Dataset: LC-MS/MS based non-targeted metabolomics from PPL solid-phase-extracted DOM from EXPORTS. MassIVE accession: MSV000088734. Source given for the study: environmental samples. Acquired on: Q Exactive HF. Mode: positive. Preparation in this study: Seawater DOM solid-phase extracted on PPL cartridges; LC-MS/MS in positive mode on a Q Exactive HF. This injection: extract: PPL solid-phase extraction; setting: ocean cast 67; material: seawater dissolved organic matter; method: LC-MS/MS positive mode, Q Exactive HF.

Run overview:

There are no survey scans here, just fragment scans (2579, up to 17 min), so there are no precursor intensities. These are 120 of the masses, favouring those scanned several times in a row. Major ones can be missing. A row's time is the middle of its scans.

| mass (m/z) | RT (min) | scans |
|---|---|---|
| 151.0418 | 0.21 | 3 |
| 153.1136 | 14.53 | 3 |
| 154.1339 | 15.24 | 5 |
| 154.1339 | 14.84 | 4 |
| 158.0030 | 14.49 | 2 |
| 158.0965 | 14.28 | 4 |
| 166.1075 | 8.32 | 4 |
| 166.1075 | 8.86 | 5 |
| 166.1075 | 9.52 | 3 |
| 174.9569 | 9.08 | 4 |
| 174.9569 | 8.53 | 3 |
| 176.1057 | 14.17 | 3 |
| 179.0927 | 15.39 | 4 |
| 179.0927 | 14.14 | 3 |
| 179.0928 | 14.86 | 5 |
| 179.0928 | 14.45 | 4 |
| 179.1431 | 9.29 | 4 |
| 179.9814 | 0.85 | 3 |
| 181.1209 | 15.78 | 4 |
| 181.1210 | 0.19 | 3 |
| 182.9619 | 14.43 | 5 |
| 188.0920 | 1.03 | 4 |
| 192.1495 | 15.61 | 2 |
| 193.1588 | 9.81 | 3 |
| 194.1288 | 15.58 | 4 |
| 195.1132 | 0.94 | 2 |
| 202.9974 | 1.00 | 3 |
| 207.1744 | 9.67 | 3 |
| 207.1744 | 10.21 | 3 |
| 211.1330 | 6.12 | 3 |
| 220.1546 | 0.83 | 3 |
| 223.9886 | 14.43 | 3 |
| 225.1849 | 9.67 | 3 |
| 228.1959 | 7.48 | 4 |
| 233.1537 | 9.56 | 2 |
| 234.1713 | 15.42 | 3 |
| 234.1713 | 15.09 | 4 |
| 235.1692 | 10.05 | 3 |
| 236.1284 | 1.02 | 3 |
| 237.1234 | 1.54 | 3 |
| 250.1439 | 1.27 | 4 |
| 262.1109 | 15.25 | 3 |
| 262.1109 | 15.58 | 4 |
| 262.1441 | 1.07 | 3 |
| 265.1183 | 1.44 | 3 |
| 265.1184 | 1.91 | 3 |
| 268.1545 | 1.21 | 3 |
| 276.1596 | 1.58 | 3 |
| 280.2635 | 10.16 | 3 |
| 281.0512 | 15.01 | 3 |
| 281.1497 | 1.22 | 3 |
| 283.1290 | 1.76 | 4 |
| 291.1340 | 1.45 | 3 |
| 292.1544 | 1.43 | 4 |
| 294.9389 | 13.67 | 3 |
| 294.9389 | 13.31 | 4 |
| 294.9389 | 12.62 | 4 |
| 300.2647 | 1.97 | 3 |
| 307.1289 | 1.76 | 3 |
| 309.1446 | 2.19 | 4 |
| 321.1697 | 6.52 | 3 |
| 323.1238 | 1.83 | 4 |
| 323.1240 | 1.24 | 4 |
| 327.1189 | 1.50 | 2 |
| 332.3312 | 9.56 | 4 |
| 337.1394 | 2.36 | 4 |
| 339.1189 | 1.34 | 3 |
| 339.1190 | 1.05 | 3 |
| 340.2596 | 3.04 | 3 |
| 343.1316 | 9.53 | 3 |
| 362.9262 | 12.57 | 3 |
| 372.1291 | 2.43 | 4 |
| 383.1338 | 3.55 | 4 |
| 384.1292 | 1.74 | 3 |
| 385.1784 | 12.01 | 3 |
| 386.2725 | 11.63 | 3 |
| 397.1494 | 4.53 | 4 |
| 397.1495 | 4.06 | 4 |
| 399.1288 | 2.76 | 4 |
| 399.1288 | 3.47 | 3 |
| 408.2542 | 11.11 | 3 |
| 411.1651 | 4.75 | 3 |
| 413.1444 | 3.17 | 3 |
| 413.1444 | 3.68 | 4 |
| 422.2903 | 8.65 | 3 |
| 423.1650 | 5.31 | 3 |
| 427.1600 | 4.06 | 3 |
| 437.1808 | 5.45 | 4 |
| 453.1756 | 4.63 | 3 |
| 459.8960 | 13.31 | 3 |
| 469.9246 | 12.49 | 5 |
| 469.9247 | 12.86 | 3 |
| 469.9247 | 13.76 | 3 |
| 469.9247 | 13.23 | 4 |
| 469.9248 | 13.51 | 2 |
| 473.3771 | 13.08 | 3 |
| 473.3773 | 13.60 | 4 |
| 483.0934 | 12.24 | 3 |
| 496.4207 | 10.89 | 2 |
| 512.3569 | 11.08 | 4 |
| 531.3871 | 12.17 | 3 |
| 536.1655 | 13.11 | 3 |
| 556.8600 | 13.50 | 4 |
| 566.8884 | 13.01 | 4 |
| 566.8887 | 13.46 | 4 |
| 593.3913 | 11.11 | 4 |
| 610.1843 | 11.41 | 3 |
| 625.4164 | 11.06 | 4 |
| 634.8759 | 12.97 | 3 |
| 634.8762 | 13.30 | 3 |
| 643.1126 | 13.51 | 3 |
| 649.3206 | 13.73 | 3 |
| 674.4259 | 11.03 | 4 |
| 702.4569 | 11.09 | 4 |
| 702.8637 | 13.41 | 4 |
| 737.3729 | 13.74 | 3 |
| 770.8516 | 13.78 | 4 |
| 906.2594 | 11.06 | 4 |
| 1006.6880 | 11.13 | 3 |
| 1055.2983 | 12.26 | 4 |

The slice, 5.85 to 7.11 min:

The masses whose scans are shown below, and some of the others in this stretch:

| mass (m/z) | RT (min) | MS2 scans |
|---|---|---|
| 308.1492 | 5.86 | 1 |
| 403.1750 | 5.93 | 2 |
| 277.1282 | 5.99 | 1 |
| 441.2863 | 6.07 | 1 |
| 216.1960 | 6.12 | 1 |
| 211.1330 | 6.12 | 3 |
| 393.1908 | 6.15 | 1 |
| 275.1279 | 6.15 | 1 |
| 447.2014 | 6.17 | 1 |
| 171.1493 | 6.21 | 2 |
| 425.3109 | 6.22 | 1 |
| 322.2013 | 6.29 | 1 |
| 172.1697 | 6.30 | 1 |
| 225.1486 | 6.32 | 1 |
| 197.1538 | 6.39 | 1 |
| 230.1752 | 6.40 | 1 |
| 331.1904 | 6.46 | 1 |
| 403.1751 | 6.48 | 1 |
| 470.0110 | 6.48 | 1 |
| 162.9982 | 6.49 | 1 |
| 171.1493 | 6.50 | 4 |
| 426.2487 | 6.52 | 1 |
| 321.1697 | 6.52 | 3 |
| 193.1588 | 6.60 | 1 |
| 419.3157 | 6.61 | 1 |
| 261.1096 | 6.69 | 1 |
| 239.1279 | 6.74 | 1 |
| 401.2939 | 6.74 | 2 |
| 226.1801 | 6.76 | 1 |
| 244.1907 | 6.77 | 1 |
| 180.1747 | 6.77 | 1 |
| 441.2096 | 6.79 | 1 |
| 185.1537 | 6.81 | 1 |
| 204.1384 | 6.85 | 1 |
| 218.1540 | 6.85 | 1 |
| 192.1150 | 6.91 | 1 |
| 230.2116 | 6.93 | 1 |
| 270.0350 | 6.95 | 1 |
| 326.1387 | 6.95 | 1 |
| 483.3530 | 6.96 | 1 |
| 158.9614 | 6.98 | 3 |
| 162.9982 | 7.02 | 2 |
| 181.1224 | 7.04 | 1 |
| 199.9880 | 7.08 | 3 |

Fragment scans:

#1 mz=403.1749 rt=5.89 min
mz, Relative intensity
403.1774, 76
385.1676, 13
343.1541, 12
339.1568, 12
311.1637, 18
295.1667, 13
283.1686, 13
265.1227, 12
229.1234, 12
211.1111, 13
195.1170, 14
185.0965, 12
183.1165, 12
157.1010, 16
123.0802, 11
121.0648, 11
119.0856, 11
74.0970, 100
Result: The ion is C22H27O7+.

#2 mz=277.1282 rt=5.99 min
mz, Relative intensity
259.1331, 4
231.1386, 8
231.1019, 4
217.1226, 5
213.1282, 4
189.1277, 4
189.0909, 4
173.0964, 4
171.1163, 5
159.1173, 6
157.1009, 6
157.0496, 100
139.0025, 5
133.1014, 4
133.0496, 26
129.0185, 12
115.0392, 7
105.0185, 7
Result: [M+H]+ of C12H20O7; best candidate, uncertain: Triethyl citrate, CCOC(=O)CC(O)(CC(=O)OCC)C(=O)OCC.
Annotated peaks: 105.0185 C3H5O4+; 115.0392 C5H7O3+; 129.0185 C5H5O4+; 133.0496 C5H9O4+; 157.0496 C7H9O4+
Ranked candidates for C12H20O7 [M+H]+: 0.62 Triethyl citrate, CCOC(=O)CC(O)(CC(=O)OCC)C(=O)OCC; 0.38 other

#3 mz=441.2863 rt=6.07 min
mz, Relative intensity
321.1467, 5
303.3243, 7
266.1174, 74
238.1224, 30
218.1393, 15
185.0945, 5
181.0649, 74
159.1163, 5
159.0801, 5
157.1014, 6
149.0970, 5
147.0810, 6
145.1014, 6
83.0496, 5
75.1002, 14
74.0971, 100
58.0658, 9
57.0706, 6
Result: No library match. No formula scored well. Fragments with one fitting formula: 157.1014 C12H13+, 149.0970 C10H13O+, 145.1014 C11H13+, 74.0971 C4H12N+, 58.0658 C3H8N+.

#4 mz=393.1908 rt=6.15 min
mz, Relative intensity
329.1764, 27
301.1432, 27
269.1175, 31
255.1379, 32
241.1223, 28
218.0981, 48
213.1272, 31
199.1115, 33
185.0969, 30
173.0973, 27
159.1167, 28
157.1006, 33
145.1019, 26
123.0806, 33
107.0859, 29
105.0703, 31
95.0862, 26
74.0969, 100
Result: Best ion formula, uncertain: C21H29O7+.
Annotated peaks: 95.0862 C7H11+; 105.0703 C8H9+; 107.0859 C8H11+; 123.0806 C8H11O+; 145.1019 C11H13+; 159.1167 C12H15+; 173.0973 C12H13O+; 185.0969 C13H13O+; 199.1115 C14H15O+; 213.1272 C15H17O+; 241.1223 C16H17O2+; 255.1379 C17H19O2+; 329.1764 C20H25O4+ loss of CH2O2 + H2O

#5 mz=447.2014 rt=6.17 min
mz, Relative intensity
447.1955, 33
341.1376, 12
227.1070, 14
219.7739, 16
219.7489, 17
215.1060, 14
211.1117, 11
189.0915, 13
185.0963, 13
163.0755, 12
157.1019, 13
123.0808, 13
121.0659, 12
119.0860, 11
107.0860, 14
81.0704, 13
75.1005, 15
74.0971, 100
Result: Best ion formula, uncertain: C24H31O8+.

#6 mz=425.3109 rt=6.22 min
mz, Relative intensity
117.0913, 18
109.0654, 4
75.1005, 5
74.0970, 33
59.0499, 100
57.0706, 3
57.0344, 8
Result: [M+H]+ of C21H44O8; a weak lead is CC(O)COCC(C)OCC(C)OCC(C)OCC(C)OCC(C)OCC(C)O or something close to it. Class: Organooxygen compounds.
Annotated peaks: 57.0344 C3H5O+; 59.0499 C3H7O+; 117.0913 C6H13O2+

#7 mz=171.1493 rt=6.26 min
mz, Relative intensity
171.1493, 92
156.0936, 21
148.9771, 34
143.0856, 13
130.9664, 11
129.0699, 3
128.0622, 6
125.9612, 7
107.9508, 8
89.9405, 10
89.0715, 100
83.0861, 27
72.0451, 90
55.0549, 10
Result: [M+H]+ of C9H18N2O; best candidate, uncertain: 3-Cyclohexyl-1,1-dimethylurea, CN(C)C(=O)NC1CCCCC1.
Annotated peaks: 55.0549 C4H7+; 72.0451 C3H6NO+ loss of C6H13N; 83.0861 C6H11+ loss of C3H8N2O; 89.0715 C3H9N2O+ loss of C6H10; 171.1493 precursor
Ranked candidates for C9H18N2O [M+H]+: 0.55 3-Cyclohexyl-1,1-dimethylurea, CN(C)C(=O)NC1CCCCC1; 0.45 other

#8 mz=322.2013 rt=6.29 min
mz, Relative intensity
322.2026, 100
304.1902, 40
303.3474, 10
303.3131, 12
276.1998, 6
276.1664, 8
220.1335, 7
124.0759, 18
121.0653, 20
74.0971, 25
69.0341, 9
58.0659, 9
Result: The ion is C18H28NO4+.
Annotated peaks: 58.0659 C3H8N+; 69.0341 C4H5O+; 74.0971 C4H12N+; 121.0653 C8H9O+; 124.0759 C7H10NO+; 220.1335 C13H18NO2+; 322.2026 precursor
Ranked candidates for C18H27NO4 [M+H]+: 0.08 10-[2-(4-hydroxyphenyl)ethylamino]-10-oxodecanoic acid, O=C(O)CCCCCCCCC(=O)NCCc1ccc(O)cc1 (in silico); 0.04 2-[6-(4-methoxyphenyl)hexanoylamino]-3-methylbutanoic acid, COc1ccc(CCCCCC(=O)NC(C(=O)O)C(C)C)cc1; 0.88 other

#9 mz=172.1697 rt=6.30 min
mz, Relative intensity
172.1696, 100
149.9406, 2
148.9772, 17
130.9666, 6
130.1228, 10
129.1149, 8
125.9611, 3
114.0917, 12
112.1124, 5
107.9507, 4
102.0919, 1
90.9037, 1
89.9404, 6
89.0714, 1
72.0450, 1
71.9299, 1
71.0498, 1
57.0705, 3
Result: The ion is C10H22NO+.

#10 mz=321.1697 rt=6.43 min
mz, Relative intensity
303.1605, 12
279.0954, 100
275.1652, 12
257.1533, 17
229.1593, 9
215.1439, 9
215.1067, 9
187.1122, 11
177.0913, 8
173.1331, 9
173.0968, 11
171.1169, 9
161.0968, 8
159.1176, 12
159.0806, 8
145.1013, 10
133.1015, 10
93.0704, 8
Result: C18H25O5+; most likely C18H24O5 as [M+H]+. No structure assigned.

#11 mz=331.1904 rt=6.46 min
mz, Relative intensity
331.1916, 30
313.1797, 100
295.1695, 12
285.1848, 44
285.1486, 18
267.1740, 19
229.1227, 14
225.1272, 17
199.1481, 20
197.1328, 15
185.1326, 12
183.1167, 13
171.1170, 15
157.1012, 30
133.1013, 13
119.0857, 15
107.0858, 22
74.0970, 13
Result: The ion is C20H27O4+.
Annotated peaks: 107.0858 C8H11+; 119.0857 C9H11+; 133.1013 C10H13+; 157.1012 C12H13+; 171.1170 C13H15+; 183.1167 C14H15+; 185.1326 C14H17+; 197.1328 C15H17+; 199.1481 C15H19+; 225.1272 C16H17O+; 229.1227 C15H17O2+; 285.1486 C18H21O3+ loss of C2H6O; 295.1695 C20H23O2+ loss of 2 H2O; 331.1916 precursor

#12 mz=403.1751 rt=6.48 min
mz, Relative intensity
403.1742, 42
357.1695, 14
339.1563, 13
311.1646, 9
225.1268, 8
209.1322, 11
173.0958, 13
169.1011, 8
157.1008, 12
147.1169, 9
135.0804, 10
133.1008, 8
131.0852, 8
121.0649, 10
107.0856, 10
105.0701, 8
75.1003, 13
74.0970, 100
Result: The ion is C22H27O7+.

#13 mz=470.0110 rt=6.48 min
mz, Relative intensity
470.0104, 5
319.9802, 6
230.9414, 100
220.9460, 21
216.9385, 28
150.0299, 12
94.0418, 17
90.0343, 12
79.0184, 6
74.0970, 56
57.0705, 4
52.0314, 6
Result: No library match. No formula scored well. Fragments with one fitting formula: 150.0299 C6H4N3O2+, 90.0343 C6H4N+, 79.0184 C5H3O+, 74.0970 C4H12N+.

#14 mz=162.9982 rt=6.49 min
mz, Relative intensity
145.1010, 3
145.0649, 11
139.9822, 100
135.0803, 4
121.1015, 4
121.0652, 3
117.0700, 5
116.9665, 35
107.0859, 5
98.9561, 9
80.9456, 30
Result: Likely inorganic or metal-containing ion.

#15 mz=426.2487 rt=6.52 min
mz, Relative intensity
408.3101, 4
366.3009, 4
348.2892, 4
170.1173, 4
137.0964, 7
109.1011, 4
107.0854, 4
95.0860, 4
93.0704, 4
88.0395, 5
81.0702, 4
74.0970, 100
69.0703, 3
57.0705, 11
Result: Best ion formula, uncertain: C22H36NO7+.
Annotated peaks: 57.0705 C4H9+; 74.0970 C4H12N+; 81.0702 C6H9+; 88.0395 C3H6NO2+; 95.0860 C7H11+; 107.0854 C8H11+; 109.1011 C8H13+; 137.0964 C9H13O+

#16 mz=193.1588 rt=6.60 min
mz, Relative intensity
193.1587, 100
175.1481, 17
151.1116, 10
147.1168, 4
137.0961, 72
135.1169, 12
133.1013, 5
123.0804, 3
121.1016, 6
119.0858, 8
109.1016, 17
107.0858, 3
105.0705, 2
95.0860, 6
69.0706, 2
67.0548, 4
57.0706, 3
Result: C13H21O+; most likely C13H20O as [M+H]+. No structure assigned.
Annotated peaks: 67.0548 C5H7+; 95.0860 C7H11+ loss of C6H10O; 109.1016 C8H13+ loss of C5H8O; 119.0858 C9H11+ loss of C4H10O; 121.1016 C9H13+ loss of C4H8O; 123.0804 C8H11O+ loss of C5H10; 133.1013 C10H13+ loss of C3H8O; 135.1169 C10H15+ loss of C3H6O; 137.0961 C9H13O+ loss of C4H8; 147.1168 C11H15+ loss of C2H6O; 151.1116 C10H15O+ loss of C3H6; 175.1481 C13H19+ loss of H2O; 193.1587 precursor
Ranked candidates for C13H20O [M+H]+: 0.42 Ionone, CC(=O)C=CC1C(C)=CCCC1(C)C; 0.04 3,5,5-trimethyl-6-(2-methylprop-1-enyl)cyclohex-3-en-1-one, CC(C)=CC1C(=O)CC(C)=CC1(C)C; 0.54 other

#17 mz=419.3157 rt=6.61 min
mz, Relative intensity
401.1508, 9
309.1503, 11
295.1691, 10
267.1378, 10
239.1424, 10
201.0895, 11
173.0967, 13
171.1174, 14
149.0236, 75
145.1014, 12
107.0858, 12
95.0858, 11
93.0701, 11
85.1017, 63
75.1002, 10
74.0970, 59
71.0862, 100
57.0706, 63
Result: C26H43O4+; most likely C26H42O4 as [M+H]+. No structure assigned. Class: Benzene and substituted derivatives.
Annotated peaks: 57.0706 C4H9+; 71.0862 C5H11+; 85.1017 C6H13+; 93.0701 C7H9+; 95.0858 C7H11+; 107.0858 C8H11+; 145.1014 C11H13+; 149.0236 C8H5O3+; 171.1174 C13H15+; 173.0967 C12H13O+
Ranked candidates for C26H42O4 [M+H]+: 0.21 Maxacalcitol, C=C1C(=CC=C2CCCC3(C)C2CCC3C(C)OCCC(C)(C)O)CC(O)CC1O; 0.09 Diisononyl phthalate, CC(C)CCCCCCOC(=O)c1ccccc1C(=O)OCCCCCCC(C)C; 0.07 Octyl decyl phthalate, CCCCCCCCCCOC(=O)c1ccccc1C(=O)OCCCCCCCC; 0.63 other

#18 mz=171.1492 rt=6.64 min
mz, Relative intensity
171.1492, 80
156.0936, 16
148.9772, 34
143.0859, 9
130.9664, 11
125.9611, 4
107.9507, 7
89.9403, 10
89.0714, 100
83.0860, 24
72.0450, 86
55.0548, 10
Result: [M+H]+ of C9H18N2O; best candidate, uncertain: 3-Cyclohexyl-1,1-dimethylurea, CN(C)C(=O)NC1CCCCC1.
Annotated peaks: 55.0548 C4H7+; 72.0450 C3H6NO+ loss of C6H13N; 83.0860 C6H11+ loss of C3H8N2O; 89.0714 C3H9N2O+ loss of C6H10; 171.1492 precursor
Ranked candidates for C9H18N2O [M+H]+: 0.55 3-Cyclohexyl-1,1-dimethylurea, CN(C)C(=O)NC1CCCCC1; 0.45 other

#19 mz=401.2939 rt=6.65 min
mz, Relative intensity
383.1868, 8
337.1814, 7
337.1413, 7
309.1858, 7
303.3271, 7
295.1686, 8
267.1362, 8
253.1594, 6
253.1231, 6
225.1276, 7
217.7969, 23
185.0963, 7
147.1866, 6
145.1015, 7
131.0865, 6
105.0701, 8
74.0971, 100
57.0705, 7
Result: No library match. No formula scored well. Fragments with one fitting formula: 145.1015 C11H13+, 105.0701 C8H9+, 74.0971 C4H12N+, 57.0705 C4H9+.

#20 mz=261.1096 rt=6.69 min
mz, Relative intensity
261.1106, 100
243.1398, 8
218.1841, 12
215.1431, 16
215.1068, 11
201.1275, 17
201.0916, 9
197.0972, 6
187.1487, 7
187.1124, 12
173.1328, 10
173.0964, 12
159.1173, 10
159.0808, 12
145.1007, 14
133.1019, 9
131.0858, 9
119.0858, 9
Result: C13H18NaO4+; most likely C13H18O4 as [M+Na]+. No structure assigned.
Annotated peaks: 119.0858 C9H11+; 131.0858 C10H11+; 133.1019 C10H13+; 145.1007 C11H13+; 159.0808 C11H11O+; 159.1173 C12H15+; 173.0964 C12H13O+; 187.1124 C13H15O+; 201.0916 C13H13O2+; 261.1106 precursor

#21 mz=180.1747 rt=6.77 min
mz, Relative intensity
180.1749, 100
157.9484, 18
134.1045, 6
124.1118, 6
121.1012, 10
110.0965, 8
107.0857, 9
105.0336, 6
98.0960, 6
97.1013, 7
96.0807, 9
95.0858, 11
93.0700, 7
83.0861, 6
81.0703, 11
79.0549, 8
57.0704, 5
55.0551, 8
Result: The ion is C12H22N+. Possibly formed in the source.
Annotated peaks: 55.0551 C4H7+; 57.0704 C4H9+; 79.0549 C6H7+; 81.0703 C6H9+ loss of C6H13N; 83.0861 C6H11+ loss of C6H11N; 93.0700 C7H9+ loss of C5H13N; 95.0858 C7H11+ loss of C5H11N; 96.0807 C6H10N+ loss of C6H12; 97.1013 C7H13+ loss of C5H9N; 98.0960 C6H12N+ loss of C6H10; 107.0857 C8H11+ loss of C4H11N; 110.0965 C7H12N+ loss of C5H10; 121.1012 C9H13+ loss of C3H9N; 124.1118 C8H14N+ loss of C4H8; 180.1749 precursor

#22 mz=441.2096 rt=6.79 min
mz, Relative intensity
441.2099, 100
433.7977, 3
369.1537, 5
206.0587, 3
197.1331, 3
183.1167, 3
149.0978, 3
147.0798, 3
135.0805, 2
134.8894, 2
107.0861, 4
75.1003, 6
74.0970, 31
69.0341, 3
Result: The ion is C20H34NaO9+. Another ion of the same compound would help confirm this.

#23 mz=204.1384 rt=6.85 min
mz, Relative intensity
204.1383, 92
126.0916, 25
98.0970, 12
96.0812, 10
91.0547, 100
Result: C13H18NO+; most likely C13H17NO as [M+H]+. No structure assigned.
Annotated peaks: 91.0547 C7H7+; 96.0812 C6H10N+; 98.0970 C6H12N+; 126.0916 C7H12NO+ loss of C6H6; 204.1383 precursor

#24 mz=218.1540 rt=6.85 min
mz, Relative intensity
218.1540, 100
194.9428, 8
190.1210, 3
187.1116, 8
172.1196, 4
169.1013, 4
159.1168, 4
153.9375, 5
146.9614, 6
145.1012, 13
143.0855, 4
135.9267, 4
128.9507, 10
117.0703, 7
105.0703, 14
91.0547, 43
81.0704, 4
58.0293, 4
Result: The ion is C14H20NO+.
Annotated peaks: 58.0293 C2H4NO+; 81.0704 C6H9+; 91.0547 C7H7+; 105.0703 C8H9+; 117.0703 C9H9+; 143.0855 C11H11+ loss of C3H9NO; 145.1012 C11H13+ loss of C3H7NO; 159.1168 C12H15+ loss of C2H5NO; 169.1013 C13H13+; 187.1116 C13H15O+ loss of CH5N; 218.1540 precursor

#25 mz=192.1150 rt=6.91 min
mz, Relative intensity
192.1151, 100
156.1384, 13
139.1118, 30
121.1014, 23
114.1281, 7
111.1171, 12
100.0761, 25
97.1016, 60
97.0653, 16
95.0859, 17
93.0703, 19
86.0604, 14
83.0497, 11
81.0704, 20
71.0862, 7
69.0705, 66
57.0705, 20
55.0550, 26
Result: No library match. No formula scored well. Precursor loses HCl to 156.1384. Fragments with one fitting formula: 156.1384 C9H18NO+, 139.1118 C9H15O+, 121.1014 C9H13+, 114.1281 C7H16N+, 111.1171 C8H15+, 100.0761 C5H10NO+, 97.1016 C7H13+, 97.0653 C6H9O+, 95.0859 C7H11+, 93.0703 C7H9+, 86.0604 C4H8NO+, 83.0497 C5H7O+, 81.0704 C6H9+, 71.0862 C5H11+, 69.0705 C5H9+, 57.0705 C4H9+.

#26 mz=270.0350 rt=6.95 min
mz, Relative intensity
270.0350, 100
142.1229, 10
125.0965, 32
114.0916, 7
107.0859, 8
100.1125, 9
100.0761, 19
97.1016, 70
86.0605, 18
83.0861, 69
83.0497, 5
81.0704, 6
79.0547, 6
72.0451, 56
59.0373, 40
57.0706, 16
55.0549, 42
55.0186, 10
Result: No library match. No formula scored well. Fragments with one fitting formula: 72.0451 C3H6NO+.

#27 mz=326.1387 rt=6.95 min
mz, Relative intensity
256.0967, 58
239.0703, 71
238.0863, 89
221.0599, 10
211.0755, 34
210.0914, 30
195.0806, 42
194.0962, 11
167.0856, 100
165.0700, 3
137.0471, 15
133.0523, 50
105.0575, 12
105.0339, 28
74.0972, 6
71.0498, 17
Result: C19H20NO4+; most likely C19H19NO4 as [M+H]+. No structure assigned.
Annotated peaks: 71.0498 C4H7O+; 74.0972 C4H12N+; 105.0339 C7H5O+; 105.0575 C7H7N+•; 133.0523 C8H7NO+•; 137.0471 C7H7NO2+•; 167.0856 C13H11+; 194.0962 C14H12N+; 195.0806 C14H11O+; 210.0914 C14H12NO+; 211.0755 C14H11O2+; 221.0599 C15H9O2+; 238.0863 C15H12NO2+ loss of C4H8O2; 239.0703 C15H11O3+ loss of C4H9NO

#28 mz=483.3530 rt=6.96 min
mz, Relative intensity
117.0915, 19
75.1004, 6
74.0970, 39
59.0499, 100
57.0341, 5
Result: [M+H]+ of C24H50O9; probably PPG (8), CC(O)COC(C)COC(C)COC(C)COC(C)COC(C)COC(C)COC(C)CO or a near isomer. Class: Organooxygen compounds.
Annotated peaks: 57.0341 C3H5O+; 59.0499 C3H7O+; 117.0915 C6H13O2+
Ranked candidates for C24H50O9 [M+H]+: 0.43 PPG (8), CC(O)COC(C)COC(C)COC(C)COC(C)COC(C)COC(C)COC(C)CO; 0.06 CC(O)COC(C)COC(C)COC(C)COCC(C)OCC(C)OCC(C)OCC(C)O; 0.51 other

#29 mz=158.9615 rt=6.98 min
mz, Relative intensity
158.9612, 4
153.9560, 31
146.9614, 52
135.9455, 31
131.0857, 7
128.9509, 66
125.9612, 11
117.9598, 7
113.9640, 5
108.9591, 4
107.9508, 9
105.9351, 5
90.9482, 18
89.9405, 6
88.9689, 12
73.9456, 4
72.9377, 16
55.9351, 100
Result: Likely salt cluster ion.

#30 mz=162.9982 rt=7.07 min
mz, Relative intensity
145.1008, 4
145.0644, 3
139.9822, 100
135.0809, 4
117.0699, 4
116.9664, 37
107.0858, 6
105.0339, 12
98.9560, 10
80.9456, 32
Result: Likely inorganic or metal-containing ion. A better scan would help confirm this.

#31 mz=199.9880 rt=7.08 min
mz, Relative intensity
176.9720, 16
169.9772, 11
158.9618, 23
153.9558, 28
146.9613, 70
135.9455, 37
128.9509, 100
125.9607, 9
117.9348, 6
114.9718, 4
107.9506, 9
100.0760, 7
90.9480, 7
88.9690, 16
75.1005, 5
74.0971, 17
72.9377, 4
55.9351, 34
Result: Likely inorganic or metal-containing ion.

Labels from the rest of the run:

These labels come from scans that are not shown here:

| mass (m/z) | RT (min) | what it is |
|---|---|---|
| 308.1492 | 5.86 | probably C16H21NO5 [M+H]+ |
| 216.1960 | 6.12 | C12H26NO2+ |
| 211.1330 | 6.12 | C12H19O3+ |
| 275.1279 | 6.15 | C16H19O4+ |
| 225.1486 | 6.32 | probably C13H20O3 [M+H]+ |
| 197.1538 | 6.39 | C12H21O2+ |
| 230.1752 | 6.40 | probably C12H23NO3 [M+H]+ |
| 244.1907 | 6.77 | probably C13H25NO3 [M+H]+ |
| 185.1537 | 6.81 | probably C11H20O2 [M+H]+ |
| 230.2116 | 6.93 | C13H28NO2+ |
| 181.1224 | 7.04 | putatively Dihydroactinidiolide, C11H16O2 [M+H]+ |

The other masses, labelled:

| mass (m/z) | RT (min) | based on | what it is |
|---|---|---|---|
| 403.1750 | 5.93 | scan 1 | probably C22H27O7+ |
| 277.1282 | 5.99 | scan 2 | tentatively Triethyl citrate, C12H20O7 [M+H]+, usually a lab contaminant |
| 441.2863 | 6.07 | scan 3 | unassigned |
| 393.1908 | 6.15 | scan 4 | tentatively C21H29O7+ |
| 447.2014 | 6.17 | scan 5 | tentatively C24H31O8+ |
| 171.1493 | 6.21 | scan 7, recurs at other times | tentatively 3-Cyclohexyl-1,1-dimethylurea, C9H18N2O [M+H]+ (perhaps background, or a peak's tail) |
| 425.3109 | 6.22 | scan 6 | tentatively CC(O)COCC(C)OCC(C)OCC(C)OCC(C)OCC(C)OCC(C)O or an isomer, C21H44O8 [M+H]+, usually a lab contaminant |
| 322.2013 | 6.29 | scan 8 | C18H28NO4+ |
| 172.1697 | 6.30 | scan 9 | probably C10H22NO+ |
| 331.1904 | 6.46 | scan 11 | C20H27O4+ |
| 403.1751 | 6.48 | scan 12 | probably C22H27O7+ |
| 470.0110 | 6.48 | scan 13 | unassigned |
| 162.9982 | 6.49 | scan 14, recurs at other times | probably an inorganic or metal-containing ion (perhaps background, or a peak's tail) |
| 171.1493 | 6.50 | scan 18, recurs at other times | tentatively 3-Cyclohexyl-1,1-dimethylurea, C9H18N2O [M+H]+ (perhaps background, or a peak's tail) |
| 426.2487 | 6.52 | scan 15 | tentatively C22H36NO7+ |
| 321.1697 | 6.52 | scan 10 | probably C18H24O5 [M+H]+ |
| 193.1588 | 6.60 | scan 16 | probably C13H20O [M+H]+ |
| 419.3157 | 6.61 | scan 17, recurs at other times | probably C26H42O4 [M+H]+ (perhaps background, or a peak's tail) |
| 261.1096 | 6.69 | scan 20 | probably C13H18O4 [M+Na]+ |
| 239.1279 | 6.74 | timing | probably [M+H]+ of the molecule that gives 261.1096 (C13H18O4) |
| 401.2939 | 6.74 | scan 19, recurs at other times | unassigned (perhaps background, or a peak's tail) |
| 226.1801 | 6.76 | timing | probably [M+H-H2O]+ of the molecule that gives 244.1907 (C13H25NO3) |
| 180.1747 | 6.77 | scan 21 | C12H22N+ |
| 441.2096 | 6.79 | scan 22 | probably C20H34NaO9+ |
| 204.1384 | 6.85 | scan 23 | probably C13H17NO [M+H]+ |
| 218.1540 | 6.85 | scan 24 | C14H20NO+ |
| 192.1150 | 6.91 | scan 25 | unassigned |
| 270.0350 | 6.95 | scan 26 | unassigned |
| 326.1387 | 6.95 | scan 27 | probably C19H19NO4 [M+H]+ |
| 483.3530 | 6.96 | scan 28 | likely PPG (8) or an isomer, C24H50O9 [M+H]+, usually a lab contaminant |
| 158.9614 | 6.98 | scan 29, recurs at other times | probably a salt cluster ion (perhaps background, or a peak's tail) |
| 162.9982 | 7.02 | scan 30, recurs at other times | probably an inorganic or metal-containing ion (perhaps background, or a peak's tail) |
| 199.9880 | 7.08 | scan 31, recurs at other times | probably an inorganic or metal-containing ion (perhaps background, or a peak's tail) |

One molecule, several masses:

- At 6.69 min, 2 masses probably come from one molecule, C13H18O4: 261.1096 [M+Na]+ and 239.1279 [M+H]+.
- At 6.77 min, 2 masses probably come from one molecule, C13H25NO3: 244.1907 [M+H]+ and 226.1801 [M+H-H2O]+.